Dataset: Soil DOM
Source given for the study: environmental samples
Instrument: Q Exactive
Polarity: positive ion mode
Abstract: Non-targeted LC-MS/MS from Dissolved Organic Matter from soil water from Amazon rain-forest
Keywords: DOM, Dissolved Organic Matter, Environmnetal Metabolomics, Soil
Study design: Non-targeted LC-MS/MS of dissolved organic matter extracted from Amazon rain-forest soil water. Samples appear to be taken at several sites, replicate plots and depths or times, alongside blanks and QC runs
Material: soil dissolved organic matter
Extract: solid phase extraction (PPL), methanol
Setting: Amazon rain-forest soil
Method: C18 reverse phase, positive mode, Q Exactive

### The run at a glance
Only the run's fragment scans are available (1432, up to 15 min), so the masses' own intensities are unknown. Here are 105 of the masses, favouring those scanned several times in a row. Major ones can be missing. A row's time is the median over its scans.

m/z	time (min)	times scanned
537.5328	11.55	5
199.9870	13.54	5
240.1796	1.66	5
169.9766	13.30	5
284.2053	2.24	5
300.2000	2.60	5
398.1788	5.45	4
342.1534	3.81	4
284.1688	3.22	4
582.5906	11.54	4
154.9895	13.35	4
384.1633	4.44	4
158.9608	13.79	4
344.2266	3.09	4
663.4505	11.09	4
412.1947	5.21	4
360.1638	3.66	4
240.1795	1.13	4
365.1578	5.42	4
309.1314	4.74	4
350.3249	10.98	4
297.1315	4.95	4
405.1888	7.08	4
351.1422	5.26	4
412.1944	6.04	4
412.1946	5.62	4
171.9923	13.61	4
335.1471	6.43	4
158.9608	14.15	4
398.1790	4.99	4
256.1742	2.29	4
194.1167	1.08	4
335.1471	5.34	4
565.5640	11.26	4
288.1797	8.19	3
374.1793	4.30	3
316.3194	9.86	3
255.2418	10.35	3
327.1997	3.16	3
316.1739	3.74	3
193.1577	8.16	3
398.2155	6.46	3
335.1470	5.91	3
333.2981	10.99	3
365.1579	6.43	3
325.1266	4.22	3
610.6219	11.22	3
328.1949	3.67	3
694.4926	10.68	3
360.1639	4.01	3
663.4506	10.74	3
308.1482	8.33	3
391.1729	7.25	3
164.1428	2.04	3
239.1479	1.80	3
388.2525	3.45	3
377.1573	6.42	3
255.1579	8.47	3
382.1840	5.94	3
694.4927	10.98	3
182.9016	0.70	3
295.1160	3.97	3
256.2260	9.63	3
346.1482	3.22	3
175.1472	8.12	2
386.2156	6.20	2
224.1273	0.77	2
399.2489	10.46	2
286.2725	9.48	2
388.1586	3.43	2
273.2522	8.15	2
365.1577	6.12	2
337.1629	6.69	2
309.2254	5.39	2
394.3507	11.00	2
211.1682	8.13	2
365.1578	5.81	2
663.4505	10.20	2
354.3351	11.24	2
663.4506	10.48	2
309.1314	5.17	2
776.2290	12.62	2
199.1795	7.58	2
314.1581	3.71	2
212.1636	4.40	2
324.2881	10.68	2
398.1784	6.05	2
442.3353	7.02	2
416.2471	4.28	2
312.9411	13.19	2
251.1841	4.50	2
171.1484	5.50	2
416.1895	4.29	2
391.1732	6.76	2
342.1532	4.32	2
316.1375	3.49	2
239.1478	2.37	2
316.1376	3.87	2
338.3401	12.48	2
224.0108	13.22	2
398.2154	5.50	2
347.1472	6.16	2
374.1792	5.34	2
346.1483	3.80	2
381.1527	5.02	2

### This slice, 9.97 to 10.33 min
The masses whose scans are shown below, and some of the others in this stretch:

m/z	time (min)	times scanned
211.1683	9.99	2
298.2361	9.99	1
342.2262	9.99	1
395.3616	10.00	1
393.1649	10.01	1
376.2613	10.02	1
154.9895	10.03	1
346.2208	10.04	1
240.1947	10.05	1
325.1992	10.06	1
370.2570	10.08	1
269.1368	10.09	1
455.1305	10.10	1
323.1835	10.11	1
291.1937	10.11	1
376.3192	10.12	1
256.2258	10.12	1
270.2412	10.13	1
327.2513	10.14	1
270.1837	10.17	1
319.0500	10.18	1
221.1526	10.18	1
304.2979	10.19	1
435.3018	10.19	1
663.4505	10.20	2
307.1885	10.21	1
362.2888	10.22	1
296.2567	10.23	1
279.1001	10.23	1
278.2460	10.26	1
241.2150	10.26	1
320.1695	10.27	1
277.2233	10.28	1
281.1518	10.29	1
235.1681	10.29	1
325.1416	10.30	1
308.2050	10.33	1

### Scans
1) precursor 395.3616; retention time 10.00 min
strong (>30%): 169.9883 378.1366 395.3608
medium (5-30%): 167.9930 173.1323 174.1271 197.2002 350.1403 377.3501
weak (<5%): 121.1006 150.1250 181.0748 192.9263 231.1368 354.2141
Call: Ion formula probably C24H47N2O2+. A better scan would help confirm this. Much of the strong signal is not assigned to this ion.

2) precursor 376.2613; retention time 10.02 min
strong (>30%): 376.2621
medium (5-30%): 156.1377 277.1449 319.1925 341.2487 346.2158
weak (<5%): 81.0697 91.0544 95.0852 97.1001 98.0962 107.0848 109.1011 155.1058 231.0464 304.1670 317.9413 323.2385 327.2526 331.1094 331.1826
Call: Candidate ion formulas, none certain: C26H34NO+ 0.68. The first would be C26H33NO as [M+H]+. Under C26H34NO+: fragment formulas: 346.2158 C24H28NO+, 156.1377 C9H18NO+, 109.1011 C8H13+, 107.0848 C8H11+, 98.0962 C6H12N+, 97.1001 C7H13+, 95.0852 C7H11+, 91.0544 C7H7+, 81.0697 C6H9+.

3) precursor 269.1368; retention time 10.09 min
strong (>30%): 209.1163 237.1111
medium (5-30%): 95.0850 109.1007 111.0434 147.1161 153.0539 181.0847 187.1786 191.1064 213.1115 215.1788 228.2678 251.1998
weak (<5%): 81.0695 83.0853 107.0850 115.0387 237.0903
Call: Likely formula C14H20O5 ([M+H]+, ion C14H21O5+).
Peak assignments: m/z 81.0695 C6H9+ | m/z 83.0853 C6H11+ | m/z 95.0850 C7H11+ | m/z 109.1007 C8H13+ | m/z 111.0434 C6H7O2+ | m/z 115.0387 C5H7O3+ | m/z 147.1161 C11H15+ | m/z 153.0539 C8H9O3+ | m/z 181.0847 C10H13O3+ (loss of C4H8O2) | m/z 191.1064 C12H15O2+ (loss of C2H6O3) | m/z 209.1163 C12H17O3+ (loss of C2H4O2) | m/z 213.1115 C11H17O4+ (loss of C3H4O) | m/z 237.1111 C13H17O4+ (loss of CH4O)
Possible structures for C14H20O5 [M+H]+ (probability): methyl 5-(4,4-dimethyl-2,6-dioxocyclohexyl)-5-oxopentanoate, COC(=O)CCCC(=O)C1C(=O)CC(C)(C)CC1=O (0.17) | COC(=O)CC1CCOC(=O)C12CC(C)(C)CC2=O (0.12) | COC(=O)CCC(O)=C1C(=O)CC(C)(C)C(C)C1=O (in silico) (0.04) | other (0.67)

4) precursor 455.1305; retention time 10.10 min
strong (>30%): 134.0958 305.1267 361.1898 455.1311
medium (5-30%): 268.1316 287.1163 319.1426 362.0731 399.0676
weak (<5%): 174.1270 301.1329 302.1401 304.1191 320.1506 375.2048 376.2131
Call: Neutral losses: C4H8 to 399.0676. Low-mass fragments fit 174.1270 C12H16N+, 134.0958 C9H12N+.

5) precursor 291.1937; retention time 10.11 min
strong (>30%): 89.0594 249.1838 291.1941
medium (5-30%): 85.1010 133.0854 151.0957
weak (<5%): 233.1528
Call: Composition C18H27O3+; not identified further.
Peak assignments: m/z 85.1010 C6H13+ | m/z 233.1528 C15H21O2+ (loss of C3H6O) | m/z 249.1838 C16H25O2+ (loss of C2H2O) | m/z 291.1941 C18H27O3+ precursor

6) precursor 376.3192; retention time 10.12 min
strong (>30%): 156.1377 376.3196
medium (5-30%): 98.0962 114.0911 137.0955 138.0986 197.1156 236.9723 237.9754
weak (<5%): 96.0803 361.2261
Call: Composition C24H42NO2+; not identified further.
Peak assignments: m/z 98.0962 C6H12N+ | m/z 114.0911 C6H12NO+ | m/z 137.0955 C9H13O+ | m/z 156.1377 C9H18NO+ | m/z 376.3196 C24H42NO2+ precursor

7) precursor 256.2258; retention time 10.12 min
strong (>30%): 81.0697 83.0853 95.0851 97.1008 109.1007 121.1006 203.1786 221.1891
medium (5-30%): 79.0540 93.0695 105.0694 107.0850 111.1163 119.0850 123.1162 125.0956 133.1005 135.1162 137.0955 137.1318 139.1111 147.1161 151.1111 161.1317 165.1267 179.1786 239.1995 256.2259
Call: Composition C15H30NO2+; not identified further.
Peak assignments: m/z 79.0540 C6H7+ | m/z 81.0697 C6H9+ | m/z 83.0853 C6H11+ | m/z 93.0695 C7H9+ | m/z 95.0851 C7H11+ | m/z 97.1008 C7H13+ | m/z 105.0694 C8H9+ | m/z 107.0850 C8H11+ | m/z 109.1007 C8H13+ | m/z 111.1163 C8H15+ | m/z 119.0850 C9H11+ | m/z 121.1006 C9H13+ | m/z 123.1162 C9H15+ | m/z 125.0956 C8H13O+ | m/z 133.1005 C10H13+ | m/z 135.1162 C10H15+ | m/z 137.0955 C9H13O+ | m/z 137.1318 C10H17+ | m/z 139.1111 C9H15O+ | m/z 161.1317 C12H17+ | m/z 179.1786 C13H23+ (loss of C2H7NO2) | m/z 203.1786 C15H23+ (loss of 2 H2O + NH3) | m/z 221.1891 C15H25O+ (loss of H2O + NH3) | m/z 239.1995 C15H27O2+ (loss of NH3) | m/z 256.2259 C15H30NO2+ precursor

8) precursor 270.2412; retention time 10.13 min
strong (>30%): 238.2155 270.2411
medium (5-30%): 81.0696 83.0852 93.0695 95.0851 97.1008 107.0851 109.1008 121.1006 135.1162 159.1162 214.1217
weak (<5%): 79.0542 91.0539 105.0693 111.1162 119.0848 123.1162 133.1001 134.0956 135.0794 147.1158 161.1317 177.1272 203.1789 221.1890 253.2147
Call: Likely formula C16H31NO2 ([M+H]+, ion C16H32NO2+).
Peak assignments: m/z 79.0542 C6H7+ | m/z 81.0696 C6H9+ | m/z 83.0852 C6H11+ | m/z 91.0539 C7H7+ | m/z 93.0695 C7H9+ | m/z 95.0851 C7H11+ | m/z 97.1008 C7H13+ | m/z 105.0693 C8H9+ | m/z 107.0851 C8H11+ | m/z 109.1008 C8H13+ | m/z 111.1162 C8H15+ | m/z 119.0848 C9H11+ | m/z 121.1006 C9H13+ | m/z 123.1162 C9H15+ | m/z 133.1001 C10H13+ | m/z 134.0956 C9H12N+ | m/z 135.0794 C9H11O+ | m/z 135.1162 C10H15+ | m/z 147.1158 C11H15+ | m/z 203.1789 C15H23+ | m/z 221.1890 C15H25O+ | m/z 238.2155 C15H28NO+ (loss of CH4O) | m/z 253.2147 C16H29O2+ (loss of NH3) | m/z 270.2411 C16H32NO2+ precursor
Possible structures for C16H31NO2 [M+H]+ (probability): COC(=O)CCCCCCCC=CCCCCCN (in silico) (0.11) | other (0.89)

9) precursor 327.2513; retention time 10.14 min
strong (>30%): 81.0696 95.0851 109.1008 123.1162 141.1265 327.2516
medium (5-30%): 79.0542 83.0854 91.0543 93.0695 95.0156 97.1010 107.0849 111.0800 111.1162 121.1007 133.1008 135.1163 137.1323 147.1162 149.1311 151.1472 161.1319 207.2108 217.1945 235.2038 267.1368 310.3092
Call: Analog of MG 18:2; mass difference -28.0313, -C2H4. Formula C19H34O4, [M+H]+. The link is tentative.
Peak assignments: m/z 79.0542 C6H7+ | m/z 81.0696 C6H9+ | m/z 83.0854 C6H11+ | m/z 91.0543 C7H7+ | m/z 93.0695 C7H9+ | m/z 95.0851 C7H11+ | m/z 97.1010 C7H13+ | m/z 107.0849 C8H11+ | m/z 109.1008 C8H13+ | m/z 111.0800 C7H11O+ | m/z 111.1162 C8H15+ | m/z 121.1007 C9H13+ | m/z 123.1162 C9H15+ | m/z 133.1008 C10H13+ | m/z 135.1163 C10H15+ | m/z 137.1323 C10H17+ | m/z 147.1162 C11H15+ | m/z 149.1311 C11H17+ | m/z 151.1472 C11H19+ | m/z 161.1319 C12H17+ | m/z 217.1945 C16H25+ | m/z 235.2038 C16H27O+ (loss of C3H8O3) | m/z 327.2516 C19H35O4+ precursor

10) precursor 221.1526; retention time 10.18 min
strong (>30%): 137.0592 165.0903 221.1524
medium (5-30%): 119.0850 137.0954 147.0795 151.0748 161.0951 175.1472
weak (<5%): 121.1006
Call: Composition C14H21O2+; not identified further.
Peak assignments: m/z 119.0850 C9H11+ | m/z 121.1006 C9H13+ | m/z 137.0592 C8H9O2+ (loss of C6H12) | m/z 137.0954 C9H13O+ (loss of C5H8O) | m/z 147.0795 C10H11O+ (loss of C4H10O) | m/z 151.0748 C9H11O2+ (loss of C5H10) | m/z 161.0951 C11H13O+ (loss of C3H8O) | m/z 165.0903 C10H13O2+ (loss of C4H8) | m/z 175.1472 C13H19+ (loss of CH2O2) | m/z 221.1524 C14H21O2+ precursor

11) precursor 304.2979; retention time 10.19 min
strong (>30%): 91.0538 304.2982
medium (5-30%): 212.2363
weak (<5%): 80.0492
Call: Benzododecinium, CCCCCCCCCCCC[N+](C)(C)Cc1ccccc1 or a close isomer (C21H38N, [M]+).
Peak assignments: m/z 91.0538 C7H7+ | m/z 212.2363 C14H30N+ (loss of C7H8) | m/z 304.2982 C21H38N+ precursor

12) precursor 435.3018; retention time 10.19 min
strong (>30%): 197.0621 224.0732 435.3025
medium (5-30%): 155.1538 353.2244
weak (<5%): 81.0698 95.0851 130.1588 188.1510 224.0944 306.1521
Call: Low-mass fragments fit 155.1538 C9H19N2+. Candidate ion formulas, none certain: C25H43N2O2S+ 0.22.

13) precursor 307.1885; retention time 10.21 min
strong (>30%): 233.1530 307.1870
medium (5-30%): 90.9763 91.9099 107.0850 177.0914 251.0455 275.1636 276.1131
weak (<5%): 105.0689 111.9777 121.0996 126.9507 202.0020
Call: Low-mass fragments fit 107.0850 C8H11+. Candidate ion formulas, none certain: C18H27O4+ 0.39.

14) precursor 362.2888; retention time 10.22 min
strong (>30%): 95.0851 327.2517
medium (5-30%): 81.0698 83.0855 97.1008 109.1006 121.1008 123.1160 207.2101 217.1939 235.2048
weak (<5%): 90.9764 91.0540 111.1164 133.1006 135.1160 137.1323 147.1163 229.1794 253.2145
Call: Likely formula C19H36O5 ([M+NH4]+, ion C19H40NO5+).
Peak assignments: m/z 81.0698 C6H9+ | m/z 83.0855 C6H11+ | m/z 95.0851 C7H11+ | m/z 97.1008 C7H13+ | m/z 109.1006 C8H13+ | m/z 111.1164 C8H15+ | m/z 121.1008 C9H13+ | m/z 123.1160 C9H15+ | m/z 217.1939 C16H25+ | m/z 229.1794 C13H25O3+ | m/z 235.2048 C16H27O+ | m/z 327.2517 C19H35O4+ (loss of H2O + NH3)

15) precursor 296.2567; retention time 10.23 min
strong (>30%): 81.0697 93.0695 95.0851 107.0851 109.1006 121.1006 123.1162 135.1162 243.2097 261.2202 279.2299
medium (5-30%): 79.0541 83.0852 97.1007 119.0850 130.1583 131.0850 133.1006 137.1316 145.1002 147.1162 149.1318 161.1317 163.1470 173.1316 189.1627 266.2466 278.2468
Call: Composition C18H34NO2+; not identified further.
Peak assignments: m/z 79.0541 C6H7+ | m/z 81.0697 C6H9+ | m/z 83.0852 C6H11+ | m/z 93.0695 C7H9+ | m/z 95.0851 C7H11+ | m/z 97.1007 C7H13+ | m/z 107.0851 C8H11+ | m/z 109.1006 C8H13+ | m/z 119.0850 C9H11+ | m/z 121.1006 C9H13+ | m/z 123.1162 C9H15+ | m/z 131.0850 C10H11+ | m/z 133.1006 C10H13+ | m/z 135.1162 C10H15+ | m/z 137.1316 C10H17+ | m/z 145.1002 C11H13+ | m/z 147.1162 C11H15+ | m/z 149.1318 C11H17+ | m/z 161.1317 C12H17+ | m/z 163.1470 C12H19+ | m/z 243.2097 C18H27+ (loss of 2 H2O + NH3) | m/z 261.2202 C18H29O+ (loss of H2O + NH3) | m/z 266.2466 C17H32NO+ (loss of CH2O) | m/z 278.2468 C18H32NO+ (loss of H2O) | m/z 279.2299 C18H31O2+ (loss of NH3)

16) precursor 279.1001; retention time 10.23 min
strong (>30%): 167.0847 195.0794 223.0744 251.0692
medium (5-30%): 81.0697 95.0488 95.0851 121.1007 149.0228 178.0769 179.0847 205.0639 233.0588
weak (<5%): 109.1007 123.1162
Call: Composition C18H15O3+; not identified further.
Peak assignments: m/z 81.0697 C6H9+ | m/z 95.0488 C6H7O+ | m/z 149.0228 C8H5O3+ | m/z 167.0847 C13H11+ | m/z 179.0847 C14H11+ | m/z 195.0794 C14H11O+ (loss of C4H4O2) | m/z 205.0639 C15H9O+ (loss of C3H6O2) | m/z 223.0744 C15H11O2+ (loss of C3H4O) | m/z 233.0588 C16H9O2+ (loss of C2H6O) | m/z 251.0692 C16H11O3+ (loss of C2H4)

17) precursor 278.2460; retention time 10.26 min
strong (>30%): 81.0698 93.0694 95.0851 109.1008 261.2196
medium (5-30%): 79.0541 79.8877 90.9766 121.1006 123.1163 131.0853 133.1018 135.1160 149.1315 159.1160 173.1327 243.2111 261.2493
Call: Composition C18H32NO+; not identified further.
Peak assignments: m/z 79.0541 C6H7+ | m/z 81.0698 C6H9+ | m/z 93.0694 C7H9+ | m/z 95.0851 C7H11+ | m/z 109.1008 C8H13+ | m/z 121.1006 C9H13+ | m/z 123.1163 C9H15+ | m/z 131.0853 C10H11+ | m/z 135.1160 C10H15+ | m/z 149.1315 C11H17+ | m/z 261.2196 C18H29O+ (loss of NH3)

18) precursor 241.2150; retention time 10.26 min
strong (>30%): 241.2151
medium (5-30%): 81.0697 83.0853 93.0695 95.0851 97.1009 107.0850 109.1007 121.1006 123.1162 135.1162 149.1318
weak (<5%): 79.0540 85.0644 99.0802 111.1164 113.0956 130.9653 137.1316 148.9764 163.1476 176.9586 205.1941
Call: Likely formula C15H28O2 ([M+H]+, ion C15H29O2+).
Peak assignments: m/z 79.0540 C6H7+ | m/z 81.0697 C6H9+ | m/z 83.0853 C6H11+ | m/z 85.0644 C5H9O+ | m/z 93.0695 C7H9+ | m/z 95.0851 C7H11+ | m/z 97.1009 C7H13+ | m/z 99.0802 C6H11O+ | m/z 107.0850 C8H11+ | m/z 109.1007 C8H13+ | m/z 111.1164 C8H15+ | m/z 121.1006 C9H13+ | m/z 123.1162 C9H15+ | m/z 137.1316 C10H17+ | m/z 163.1476 C12H19+ | m/z 205.1941 C15H25+ (loss of 2 H2O) | m/z 241.2151 C15H29O2+ precursor

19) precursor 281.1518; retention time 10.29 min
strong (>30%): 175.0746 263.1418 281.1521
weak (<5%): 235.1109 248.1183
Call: Likely formula C19H20O2 ([M+H]+, ion C19H21O2+).
Peak assignments: m/z 175.0746 C11H11O2+ | m/z 235.1109 C17H15O+ (loss of C2H6O) | m/z 263.1418 C19H19O+ (loss of H2O) | m/z 281.1521 C19H21O2+ precursor

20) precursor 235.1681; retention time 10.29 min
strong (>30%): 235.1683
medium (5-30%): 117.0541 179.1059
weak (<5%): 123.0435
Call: Likely formula C15H22O2 ([M+H]+, ion C15H23O2+).
Peak assignments: m/z 123.0435 C7H7O2+ | m/z 179.1059 C11H15O2+ (loss of C4H8) | m/z 235.1683 C15H23O2+ precursor
Possible structures for C15H22O2 [M+H]+ (probability): 3,5-Ditert-butyl-4-hydroxybenzaldehyde, CC(C)(C)c1cc(C=O)cc(C(C)(C)C)c1O (0.26) | other (0.74)

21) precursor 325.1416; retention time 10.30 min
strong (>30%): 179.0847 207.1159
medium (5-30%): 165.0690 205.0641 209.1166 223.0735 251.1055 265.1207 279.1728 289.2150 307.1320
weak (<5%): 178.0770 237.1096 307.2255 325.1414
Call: Composition C20H21O4+; not identified further.
Peak assignments: m/z 165.0690 C13H9+ | m/z 179.0847 C14H11+ | m/z 205.0641 C15H9O+ | m/z 207.1159 C16H15+ | m/z 209.1166 C12H17O3+ | m/z 223.0735 C15H11O2+ | m/z 251.1055 C17H15O2+ (loss of C3H6O2) | m/z 265.1207 C18H17O2+ (loss of C2H4O2) | m/z 307.1320 C20H19O3+ (loss of H2O) | m/z 325.1414 C20H21O4+ precursor

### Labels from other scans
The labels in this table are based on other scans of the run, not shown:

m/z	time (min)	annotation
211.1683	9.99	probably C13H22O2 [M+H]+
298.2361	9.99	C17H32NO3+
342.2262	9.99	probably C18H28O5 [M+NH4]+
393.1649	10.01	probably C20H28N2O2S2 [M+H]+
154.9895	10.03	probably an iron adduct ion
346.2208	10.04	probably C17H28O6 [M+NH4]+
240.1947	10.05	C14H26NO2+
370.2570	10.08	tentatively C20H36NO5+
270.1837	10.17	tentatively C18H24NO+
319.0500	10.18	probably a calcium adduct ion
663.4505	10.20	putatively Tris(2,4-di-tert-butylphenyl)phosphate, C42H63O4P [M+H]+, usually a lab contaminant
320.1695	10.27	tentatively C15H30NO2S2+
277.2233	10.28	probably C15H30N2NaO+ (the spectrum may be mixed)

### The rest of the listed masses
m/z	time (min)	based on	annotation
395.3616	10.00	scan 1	tentatively C24H47N2O2+ (the spectrum may be mixed)
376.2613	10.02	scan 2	unknown
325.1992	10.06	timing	probably [M+H]+ of the molecule that gives 342.2262 (C18H28O5)
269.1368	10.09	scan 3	probably C14H20O5 [M+H]+
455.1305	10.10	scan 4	unknown
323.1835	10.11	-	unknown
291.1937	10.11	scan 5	C18H27O3+
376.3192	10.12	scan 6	C24H42NO2+
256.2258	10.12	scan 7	C15H30NO2+
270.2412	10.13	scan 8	probably C16H31NO2 [M+H]+
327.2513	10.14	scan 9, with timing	probably [M+H-H2O]+ of the molecule that gives 362.2888 (C19H36O5)
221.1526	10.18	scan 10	C14H21O2+
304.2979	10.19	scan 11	Benzododecinium or an isomer, C21H38N [M]+, usually a lab contaminant
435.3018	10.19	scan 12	unknown
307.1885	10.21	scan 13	unknown
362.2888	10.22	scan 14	probably C19H36O5 [M+NH4]+
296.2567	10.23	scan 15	C18H34NO2+
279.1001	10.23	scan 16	C18H15O3+
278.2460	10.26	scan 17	C18H32NO+
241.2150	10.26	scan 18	probably C15H28O2 [M+H]+
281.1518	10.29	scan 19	probably C19H20O2 [M+H]+
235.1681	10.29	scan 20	probably C15H22O2 [M+H]+
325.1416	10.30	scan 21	C20H21O4+
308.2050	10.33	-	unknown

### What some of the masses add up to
- At 9.99 min, 2 masses probably come from one molecule, C18H28O5: 342.2262 [M+NH4]+ and 325.1992 [M+H]+.
- At 10.22 min, 2 masses probably come from one molecule, C19H36O5: 362.2888 [M+NH4]+ and 327.2513 [M+H-H2O]+.